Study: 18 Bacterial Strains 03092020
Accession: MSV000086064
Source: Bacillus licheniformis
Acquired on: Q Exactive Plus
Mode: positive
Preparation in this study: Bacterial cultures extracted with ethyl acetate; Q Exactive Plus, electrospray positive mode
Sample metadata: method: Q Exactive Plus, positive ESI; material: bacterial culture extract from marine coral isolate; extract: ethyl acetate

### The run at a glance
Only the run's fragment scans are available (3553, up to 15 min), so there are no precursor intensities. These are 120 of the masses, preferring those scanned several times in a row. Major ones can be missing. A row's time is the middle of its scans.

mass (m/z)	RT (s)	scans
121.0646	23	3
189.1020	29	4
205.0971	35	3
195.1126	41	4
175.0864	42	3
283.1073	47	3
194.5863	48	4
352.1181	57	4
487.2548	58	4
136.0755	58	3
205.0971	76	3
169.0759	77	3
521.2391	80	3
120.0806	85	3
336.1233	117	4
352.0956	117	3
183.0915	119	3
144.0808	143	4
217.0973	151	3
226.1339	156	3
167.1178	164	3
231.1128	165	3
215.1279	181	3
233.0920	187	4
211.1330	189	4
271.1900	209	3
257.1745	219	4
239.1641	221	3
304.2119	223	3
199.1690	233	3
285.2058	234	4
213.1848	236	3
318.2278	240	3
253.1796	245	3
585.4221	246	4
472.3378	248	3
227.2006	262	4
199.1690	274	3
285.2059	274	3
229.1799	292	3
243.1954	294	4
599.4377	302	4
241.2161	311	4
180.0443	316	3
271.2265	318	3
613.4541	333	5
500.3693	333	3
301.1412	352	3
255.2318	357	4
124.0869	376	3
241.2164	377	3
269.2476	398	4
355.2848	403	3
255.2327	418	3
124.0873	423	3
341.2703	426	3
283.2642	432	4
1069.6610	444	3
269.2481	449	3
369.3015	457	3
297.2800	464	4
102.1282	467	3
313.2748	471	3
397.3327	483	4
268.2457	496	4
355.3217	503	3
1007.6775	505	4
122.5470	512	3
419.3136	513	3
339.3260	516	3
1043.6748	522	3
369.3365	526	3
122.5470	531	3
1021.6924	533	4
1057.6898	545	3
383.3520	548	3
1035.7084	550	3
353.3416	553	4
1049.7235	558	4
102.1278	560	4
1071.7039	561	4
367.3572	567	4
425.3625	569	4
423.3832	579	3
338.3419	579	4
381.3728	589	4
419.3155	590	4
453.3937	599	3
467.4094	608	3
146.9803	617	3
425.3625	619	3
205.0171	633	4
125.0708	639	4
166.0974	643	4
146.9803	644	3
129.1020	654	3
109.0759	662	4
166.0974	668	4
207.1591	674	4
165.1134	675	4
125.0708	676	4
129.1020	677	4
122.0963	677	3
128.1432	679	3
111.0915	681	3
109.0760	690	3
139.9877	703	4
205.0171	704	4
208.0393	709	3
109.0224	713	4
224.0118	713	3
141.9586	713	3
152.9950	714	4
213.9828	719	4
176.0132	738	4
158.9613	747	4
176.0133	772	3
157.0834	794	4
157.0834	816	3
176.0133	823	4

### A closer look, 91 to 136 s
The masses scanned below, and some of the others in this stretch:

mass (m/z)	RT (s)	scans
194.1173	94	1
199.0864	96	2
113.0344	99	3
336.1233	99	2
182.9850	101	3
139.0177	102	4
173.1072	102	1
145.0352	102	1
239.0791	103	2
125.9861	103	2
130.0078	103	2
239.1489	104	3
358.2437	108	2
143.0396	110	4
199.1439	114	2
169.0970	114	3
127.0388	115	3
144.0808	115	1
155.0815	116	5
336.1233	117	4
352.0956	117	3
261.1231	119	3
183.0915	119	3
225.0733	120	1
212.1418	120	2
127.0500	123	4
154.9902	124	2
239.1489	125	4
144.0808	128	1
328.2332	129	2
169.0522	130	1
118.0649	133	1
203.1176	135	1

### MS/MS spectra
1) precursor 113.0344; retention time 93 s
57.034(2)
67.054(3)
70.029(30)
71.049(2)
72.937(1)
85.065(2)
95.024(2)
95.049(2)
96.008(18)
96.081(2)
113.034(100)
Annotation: Neutral formula C4H4N2O2 ([M+H]+); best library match Uracil, SMILES [nH]1c(=O)cc[nH]c1=O.
Peak assignments: 70.029 C3H4NO+ (HNCO lost) | 95.024 C4H3N2O+ (H2O lost) | 96.008 C4H2NO2+ (NH3 lost) | 113.034 C4H5N2O2+ precursor

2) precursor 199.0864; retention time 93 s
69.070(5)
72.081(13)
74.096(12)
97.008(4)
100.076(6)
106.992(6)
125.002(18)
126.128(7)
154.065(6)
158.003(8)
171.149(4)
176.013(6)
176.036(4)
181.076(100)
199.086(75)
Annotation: C12H11N2O+; most likely C12H10N2O as [M+H]+. No structure assigned. Estimated probability 0.94.
Possible structures for C12H10N2O [M+H]+ (probability): OCc1nccc2c1[nH]c1ccccc12 (7%) | 9H-pyrido[3,4-b]indol-3-ylmethanol, OCc1cc2c(cn1)[nH]c1ccccc12 (5%) | 4-Nitrosodiphenylamine, O=Nc1ccc(Nc2ccccc2)cc1 (3%) | not listed (85%)
Peak assignments: 154.065 C11H8N+ (CH3NO lost) | 181.076 C12H9N2+ (H2O lost) | 199.086 C12H11N2O+ precursor

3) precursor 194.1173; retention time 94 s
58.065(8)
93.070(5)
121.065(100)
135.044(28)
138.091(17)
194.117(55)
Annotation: C11H16NO2+; most likely C11H15NO2 as [M+H]+. No structure assigned. Estimated probability 0.72.
Peak assignments: 58.065 C3H8N+ | 93.070 C7H9+ | 121.065 C8H9O+ (C3H7NO lost) | 135.044 C8H7O2+ (C3H9N lost) | 138.091 C8H12NO+ (C3H4O lost) | 194.117 C11H16NO2+ precursor

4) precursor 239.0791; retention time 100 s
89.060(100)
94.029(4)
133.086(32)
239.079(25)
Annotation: Tentatively N-Acetyl-beta-oxotryptamine, CC(=O)NCC(=O)c1c[nH]c2ccccc12 (C12H12N2O2, [M+Na]+). This ion alone may not settle the call. Estimated probability 0.64.
Peak assignments: 94.029 C5H4NO+ | 239.079 C12H12N2NaO2+ precursor

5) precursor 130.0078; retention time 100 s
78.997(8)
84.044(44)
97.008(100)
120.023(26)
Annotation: Probably not a sample metabolite as such: aluminium adduct ion, AlC3H5NO3+. Estimated probability 0.52.

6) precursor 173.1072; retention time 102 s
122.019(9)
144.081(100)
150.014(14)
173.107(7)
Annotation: Ion formula C11H13N2+; adduct and structure open. Estimated probability 0.98.
Peak assignments: 144.081 C10H10N+ (CH3N lost) | 173.107 C11H13N2+ precursor

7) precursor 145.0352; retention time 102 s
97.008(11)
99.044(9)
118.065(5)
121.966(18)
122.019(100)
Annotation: Small ions: 99.044 C5H7O2+.

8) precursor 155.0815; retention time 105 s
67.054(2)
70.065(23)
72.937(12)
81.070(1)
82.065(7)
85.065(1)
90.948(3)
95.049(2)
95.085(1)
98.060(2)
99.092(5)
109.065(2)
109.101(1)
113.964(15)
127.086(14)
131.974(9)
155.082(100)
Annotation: [M+H]+ of C7H10N2O2; probably Cyclo-prolylglycine, O=C1NCC(=O)N2CCCC12 or a near isomer. Estimated probability 0.75.
Peak assignments: 67.054 C5H7+ (C2H4N2O2 lost) | 70.065 C4H8N+ (C3H3NO2 lost) | 81.070 C6H9+ (CH2N2O2 lost) | 82.065 C5H8N+ (C2H3NO2 lost) | 85.065 C5H9O+ (C2H2N2O lost) | 95.049 C6H7O+ (CH4N2O lost) | 98.060 C5H8NO+ (C2H3NO lost) | 99.092 C5H11N2+ (C2O2 lost) | 127.086 C6H11N2O+ (CO lost) | 155.082 C7H11N2O2+ precursor

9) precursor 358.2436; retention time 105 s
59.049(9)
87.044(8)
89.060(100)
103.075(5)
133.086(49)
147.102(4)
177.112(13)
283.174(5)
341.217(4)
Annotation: C15H36NO8+; most likely C15H32O8 as [M+NH4]+. No structure assigned. Estimated probability 1.00. Likely class: Organooxygen compounds.
Peak assignments: 59.049 C3H7O+ | 87.044 C4H7O2+ | 89.060 C4H9O2+ | 103.075 C5H11O2+ | 133.086 C6H13O3+ | 147.102 C7H15O3+ | 177.112 C8H17O4+ | 283.174 C12H27O7+ (C3H9NO lost) | 341.217 C15H33O8+ (NH3 lost)

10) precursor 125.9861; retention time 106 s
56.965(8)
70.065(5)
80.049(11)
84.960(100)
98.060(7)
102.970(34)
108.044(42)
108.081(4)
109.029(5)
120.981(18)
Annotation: Probably not a sample metabolite as such: calcium adduct ion, CaC3H4NO2+. Estimated probability 0.65.

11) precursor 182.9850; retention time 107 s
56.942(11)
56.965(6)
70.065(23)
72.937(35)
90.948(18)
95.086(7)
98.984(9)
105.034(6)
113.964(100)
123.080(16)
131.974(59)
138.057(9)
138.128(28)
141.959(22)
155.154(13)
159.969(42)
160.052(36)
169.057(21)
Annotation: Reads as inorganic or metal-containing ion. A better scan would help confirm this. Estimated probability 0.78.

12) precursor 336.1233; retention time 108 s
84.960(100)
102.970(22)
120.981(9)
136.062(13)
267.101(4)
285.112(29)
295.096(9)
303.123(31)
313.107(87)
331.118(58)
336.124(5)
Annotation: Probably not a sample metabolite as such: calcium adduct ion, CaC14H22N3O4+. Estimated probability 0.66.

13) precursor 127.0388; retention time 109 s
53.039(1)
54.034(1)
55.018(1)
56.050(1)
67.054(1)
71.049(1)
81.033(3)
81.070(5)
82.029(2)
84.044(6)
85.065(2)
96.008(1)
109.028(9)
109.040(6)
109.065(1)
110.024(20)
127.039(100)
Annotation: Ion formula C6H7O3+; adduct and structure open.

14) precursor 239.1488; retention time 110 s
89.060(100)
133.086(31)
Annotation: [M+H]+ of C10H22O6, probably pentaethylene glycol, OCCOCCOCCOCCOCCO. Estimated probability 0.90. Likely class: Organooxygen compounds.
Possible structures for C10H22O6 [M+H]+ (probability): pentaethylene glycol, OCCOCCOCCOCCOCCO (90%) | not listed (10%)
Peak assignments: 89.060 C4H9O2+ from *CCOCCO | 133.086 C6H13O3+ from *CCOCCOCCO

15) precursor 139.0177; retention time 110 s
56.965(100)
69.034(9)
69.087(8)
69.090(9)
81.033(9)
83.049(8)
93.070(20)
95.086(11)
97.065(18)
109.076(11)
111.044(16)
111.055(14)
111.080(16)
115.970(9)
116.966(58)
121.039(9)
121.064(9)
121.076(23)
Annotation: No annotation.

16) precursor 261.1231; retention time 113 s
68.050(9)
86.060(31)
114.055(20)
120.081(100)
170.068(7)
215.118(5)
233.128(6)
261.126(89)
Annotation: C14H16N2O3, [M+H]+: cyclo(Phe-4-Hyp) or an isomer (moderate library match). O=C1NC(Cc2ccccc2)C(=O)N2CC(O)CC12 Alternative with the same formula: cyclo(-L-Phe-D-6-Hyp) (O=C1C(Cc2ccccc2)NC(=O)C2(O)CCCN12).
Peak assignments: 114.055 C5H8NO2+ | 120.081 C8H10N+ | 215.118 C13H15N2O+ (CH2O2 lost) | 233.128 C13H17N2O2+ (CO lost) | 261.126 C14H17N2O3+ precursor

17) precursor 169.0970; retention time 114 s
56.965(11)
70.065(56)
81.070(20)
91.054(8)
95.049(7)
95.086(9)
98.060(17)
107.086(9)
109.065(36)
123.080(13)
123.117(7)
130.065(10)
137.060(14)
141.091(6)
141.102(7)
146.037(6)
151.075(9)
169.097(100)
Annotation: Tentatively Cyclo(-Ala-Pro), CC1N=C(O)C2CCCN2C1=O (C8H12N2O2, [M+H]+). Estimated probability 0.60.
Possible structures for C8H12N2O2 [M+H]+ (probability): Cyclo(-Ala-Pro), CC1N=C(O)C2CCCN2C1=O (60%) | not listed (40%)
Peak assignments: 70.065 C4H8N+ (C4H5NO2 lost) | 81.070 C6H9+ (C2H4N2O2 lost) | 91.054 C7H7+ (CH6N2O2 lost) | 95.049 C6H7O+ (C2H6N2O lost) | 95.086 C7H11+ (CH2N2O2 lost) | 98.060 C5H8NO+ (C3H5NO lost) | 109.065 C7H9O+ (CH4N2O lost) | 141.102 C7H13N2O+ (CO lost) | 169.097 C8H13N2O2+ precursor

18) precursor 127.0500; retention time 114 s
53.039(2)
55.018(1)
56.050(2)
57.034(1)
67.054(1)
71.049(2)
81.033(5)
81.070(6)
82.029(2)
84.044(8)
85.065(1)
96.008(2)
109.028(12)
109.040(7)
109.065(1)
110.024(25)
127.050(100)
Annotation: Tentatively Thymine, Cc1cnc(O)nc1O (C5H6N2O2, [M+H]+). Estimated probability 0.53. Likely class: Diazines.
Possible structures for C5H6N2O2 [M+H]+ (probability): Thymine, Cc1cnc(O)nc1O (53%) | not listed (47%)
Peak assignments: 53.039 C4H5+ (CH2N2O2 lost) | 55.018 C3H3O+ (C2H4N2O lost) | 56.050 C3H6N+ (C2HNO2 lost) | 57.034 C3H5O+ (C2H2N2O lost) | 71.049 C4H7O+ (CN2O lost) | 82.029 C4H4NO+ (CH3NO lost) | 84.044 C4H6NO+ (HNCO lost) | 96.008 C4H2NO2+ (CH5N lost) | 109.040 C5H5N2O+ (H2O lost) | 110.024 C5H4NO2+ (NH3 lost) | 127.050 C5H7N2O2+ precursor

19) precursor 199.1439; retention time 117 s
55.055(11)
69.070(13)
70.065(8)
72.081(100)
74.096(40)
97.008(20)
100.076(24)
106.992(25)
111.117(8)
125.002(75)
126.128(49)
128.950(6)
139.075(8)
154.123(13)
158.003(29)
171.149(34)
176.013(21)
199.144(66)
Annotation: Ion formula probably C10H19N2O2+. A better scan would help confirm this. Estimated probability 0.76.
Possible structures (probability): 3,6-Diisopropylpiperazine-2,5-dione, CC(C)C1NC(=O)C(C(C)C)NC1=O as [M+H]+ (25%) | Valylvaline, CC(C)C(N)C(=O)NC(C(=O)O)C(C)C as [M+H-H2O]+ (3%) | 3-ethyl-3-methyl-6-propan-2-ylpiperazine-2,5-dione, CCC1(C)NC(=O)C(C(C)C)NC1=O as [M+H]+ (3%) | not listed (69%)
Peak assignments: 55.055 C4H7+ | 69.070 C5H9+ | 70.065 C4H8N+ | 72.081 C4H10N+ | 74.096 C4H12N+ | 100.076 C5H10NO+ (C5H9NO lost) | 111.117 C8H15+ (C2H4N2O2 lost) | 126.128 C8H16N+ (C2H3NO2 lost) | 139.075 C8H11O2+ (C2H8N2 lost) | 154.123 C9H16NO+ (CH3NO lost) | 171.149 C9H19N2O+ (CO lost) | 199.144 C10H19N2O2+ precursor

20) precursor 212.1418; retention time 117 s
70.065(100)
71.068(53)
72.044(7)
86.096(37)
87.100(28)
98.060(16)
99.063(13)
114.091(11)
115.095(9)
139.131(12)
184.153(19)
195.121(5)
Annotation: Small ions: 86.096 C5H12N+, 70.065 C4H8N+. Possible markers: 86.096 (leucine or isoleucine immonium), 70.065 (proline immonium).

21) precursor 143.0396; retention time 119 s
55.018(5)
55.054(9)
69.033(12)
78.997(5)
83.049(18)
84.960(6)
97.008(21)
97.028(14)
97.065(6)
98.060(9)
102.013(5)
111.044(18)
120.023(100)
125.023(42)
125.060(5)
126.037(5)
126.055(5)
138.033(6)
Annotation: Small ions: 98.060 C5H8NO+, 97.065 C6H9O+, 83.049 C5H7O+, 69.033 C4H5O+.

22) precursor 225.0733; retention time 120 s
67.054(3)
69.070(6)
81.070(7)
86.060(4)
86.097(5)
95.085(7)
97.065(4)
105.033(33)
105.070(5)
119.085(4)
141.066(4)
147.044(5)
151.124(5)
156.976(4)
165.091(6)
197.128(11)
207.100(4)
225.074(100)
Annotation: Small ions: 97.065 C6H9O+, 95.085 C7H11+, 86.060 C4H8NO+, 81.070 C6H9+, 69.070 C5H9+, 67.054 C5H7+.

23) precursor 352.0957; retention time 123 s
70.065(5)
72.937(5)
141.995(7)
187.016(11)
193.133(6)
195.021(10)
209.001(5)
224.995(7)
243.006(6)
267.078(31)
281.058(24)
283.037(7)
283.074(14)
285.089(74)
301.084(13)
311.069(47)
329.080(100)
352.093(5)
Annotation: Probably not a sample metabolite as such: iron adduct ion, FeC14H22N3O4+. Estimated probability 0.89.

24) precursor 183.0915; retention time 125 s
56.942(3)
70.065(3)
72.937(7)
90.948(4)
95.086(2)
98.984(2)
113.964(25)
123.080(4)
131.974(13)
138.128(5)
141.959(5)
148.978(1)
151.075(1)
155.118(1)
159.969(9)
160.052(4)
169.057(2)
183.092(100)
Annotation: Reads as inorganic or metal-containing ion. A better scan would help confirm this. Estimated probability 0.78.

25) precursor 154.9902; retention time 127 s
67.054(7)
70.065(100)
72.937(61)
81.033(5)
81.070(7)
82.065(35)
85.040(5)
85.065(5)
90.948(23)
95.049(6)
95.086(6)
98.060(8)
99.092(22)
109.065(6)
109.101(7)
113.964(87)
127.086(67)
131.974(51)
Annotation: Probably not a sample metabolite as such: iron adduct ion, FeC4H7N2O+. Estimated probability 0.95.

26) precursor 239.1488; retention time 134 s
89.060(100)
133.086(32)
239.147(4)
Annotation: [M+H]+ of C10H22O6, probably pentaethylene glycol, OCCOCCOCCOCCOCCO. Estimated probability 0.90. Likely class: Organooxygen compounds.
Possible structures for C10H22O6 [M+H]+ (probability): pentaethylene glycol, OCCOCCOCCOCCOCCO (90%) | not listed (10%)
Peak assignments: 89.060 C4H9O2+ from *CCOCCO | 133.086 C6H13O3+ from *CCOCCOCCO | 239.147 C10H23O6+ precursor

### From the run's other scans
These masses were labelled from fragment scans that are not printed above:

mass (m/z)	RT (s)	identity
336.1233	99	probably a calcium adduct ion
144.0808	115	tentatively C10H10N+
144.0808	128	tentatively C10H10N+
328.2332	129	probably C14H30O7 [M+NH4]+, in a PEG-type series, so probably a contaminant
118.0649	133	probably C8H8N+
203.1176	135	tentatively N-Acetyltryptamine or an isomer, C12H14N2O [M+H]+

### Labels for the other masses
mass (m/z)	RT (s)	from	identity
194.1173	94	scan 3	probably C11H15NO2 [M+H]+
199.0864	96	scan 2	probably C12H10N2O [M+H]+
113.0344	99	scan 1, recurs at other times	putatively Uracil, C4H4N2O2 [M+H]+ (perhaps background, or a peak's tail)
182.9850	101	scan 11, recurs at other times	probably an inorganic or metal-containing ion (perhaps background, or a peak's tail)
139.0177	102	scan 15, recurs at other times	unknown (perhaps background, or a peak's tail)
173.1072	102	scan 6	C11H13N2+
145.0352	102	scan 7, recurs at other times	unknown (perhaps background, or a peak's tail)
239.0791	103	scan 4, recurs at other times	tentatively N-Acetyl-beta-oxotryptamine, C12H12N2O2 [M+Na]+ (perhaps background, or a peak's tail)
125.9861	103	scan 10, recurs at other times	probably a calcium adduct ion (perhaps background, or a peak's tail)
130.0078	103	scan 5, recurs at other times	probably an aluminium adduct ion (perhaps background, or a peak's tail)
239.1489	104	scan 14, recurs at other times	likely pentaethylene glycol, C10H22O6 [M+H]+, usually a lab contaminant (perhaps background, or a peak's tail)
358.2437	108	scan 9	probably C15H32O8 [M+NH4]+
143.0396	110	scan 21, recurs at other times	unknown (perhaps background, or a peak's tail)
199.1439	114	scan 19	tentatively C10H19N2O2+
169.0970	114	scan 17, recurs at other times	tentatively Cyclo(-Ala-Pro), C8H12N2O2 [M+H]+ (perhaps background, or a peak's tail)
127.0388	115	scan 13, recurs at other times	probably C6H7O3+ (perhaps background, or a peak's tail)
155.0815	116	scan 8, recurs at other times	likely Cyclo-prolylglycine or an isomer, C7H10N2O2 [M+H]+ (perhaps background, or a peak's tail)
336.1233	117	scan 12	probably a calcium adduct ion
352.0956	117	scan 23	probably an iron adduct ion
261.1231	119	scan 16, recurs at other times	tentatively cyclo(Phe-4-Hyp) or an isomer, C14H16N2O3 [M+H]+ (perhaps background, or a peak's tail)
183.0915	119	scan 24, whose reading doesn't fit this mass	unknown
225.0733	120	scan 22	unknown
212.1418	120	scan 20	unknown
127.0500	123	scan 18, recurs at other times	tentatively Thymine, C5H6N2O2 [M+H]+ (perhaps background, or a peak's tail)
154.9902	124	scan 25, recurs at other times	probably an iron adduct ion (perhaps background, or a peak's tail)
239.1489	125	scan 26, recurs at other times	likely pentaethylene glycol, C10H22O6 [M+H]+, usually a lab contaminant (perhaps background, or a peak's tail)
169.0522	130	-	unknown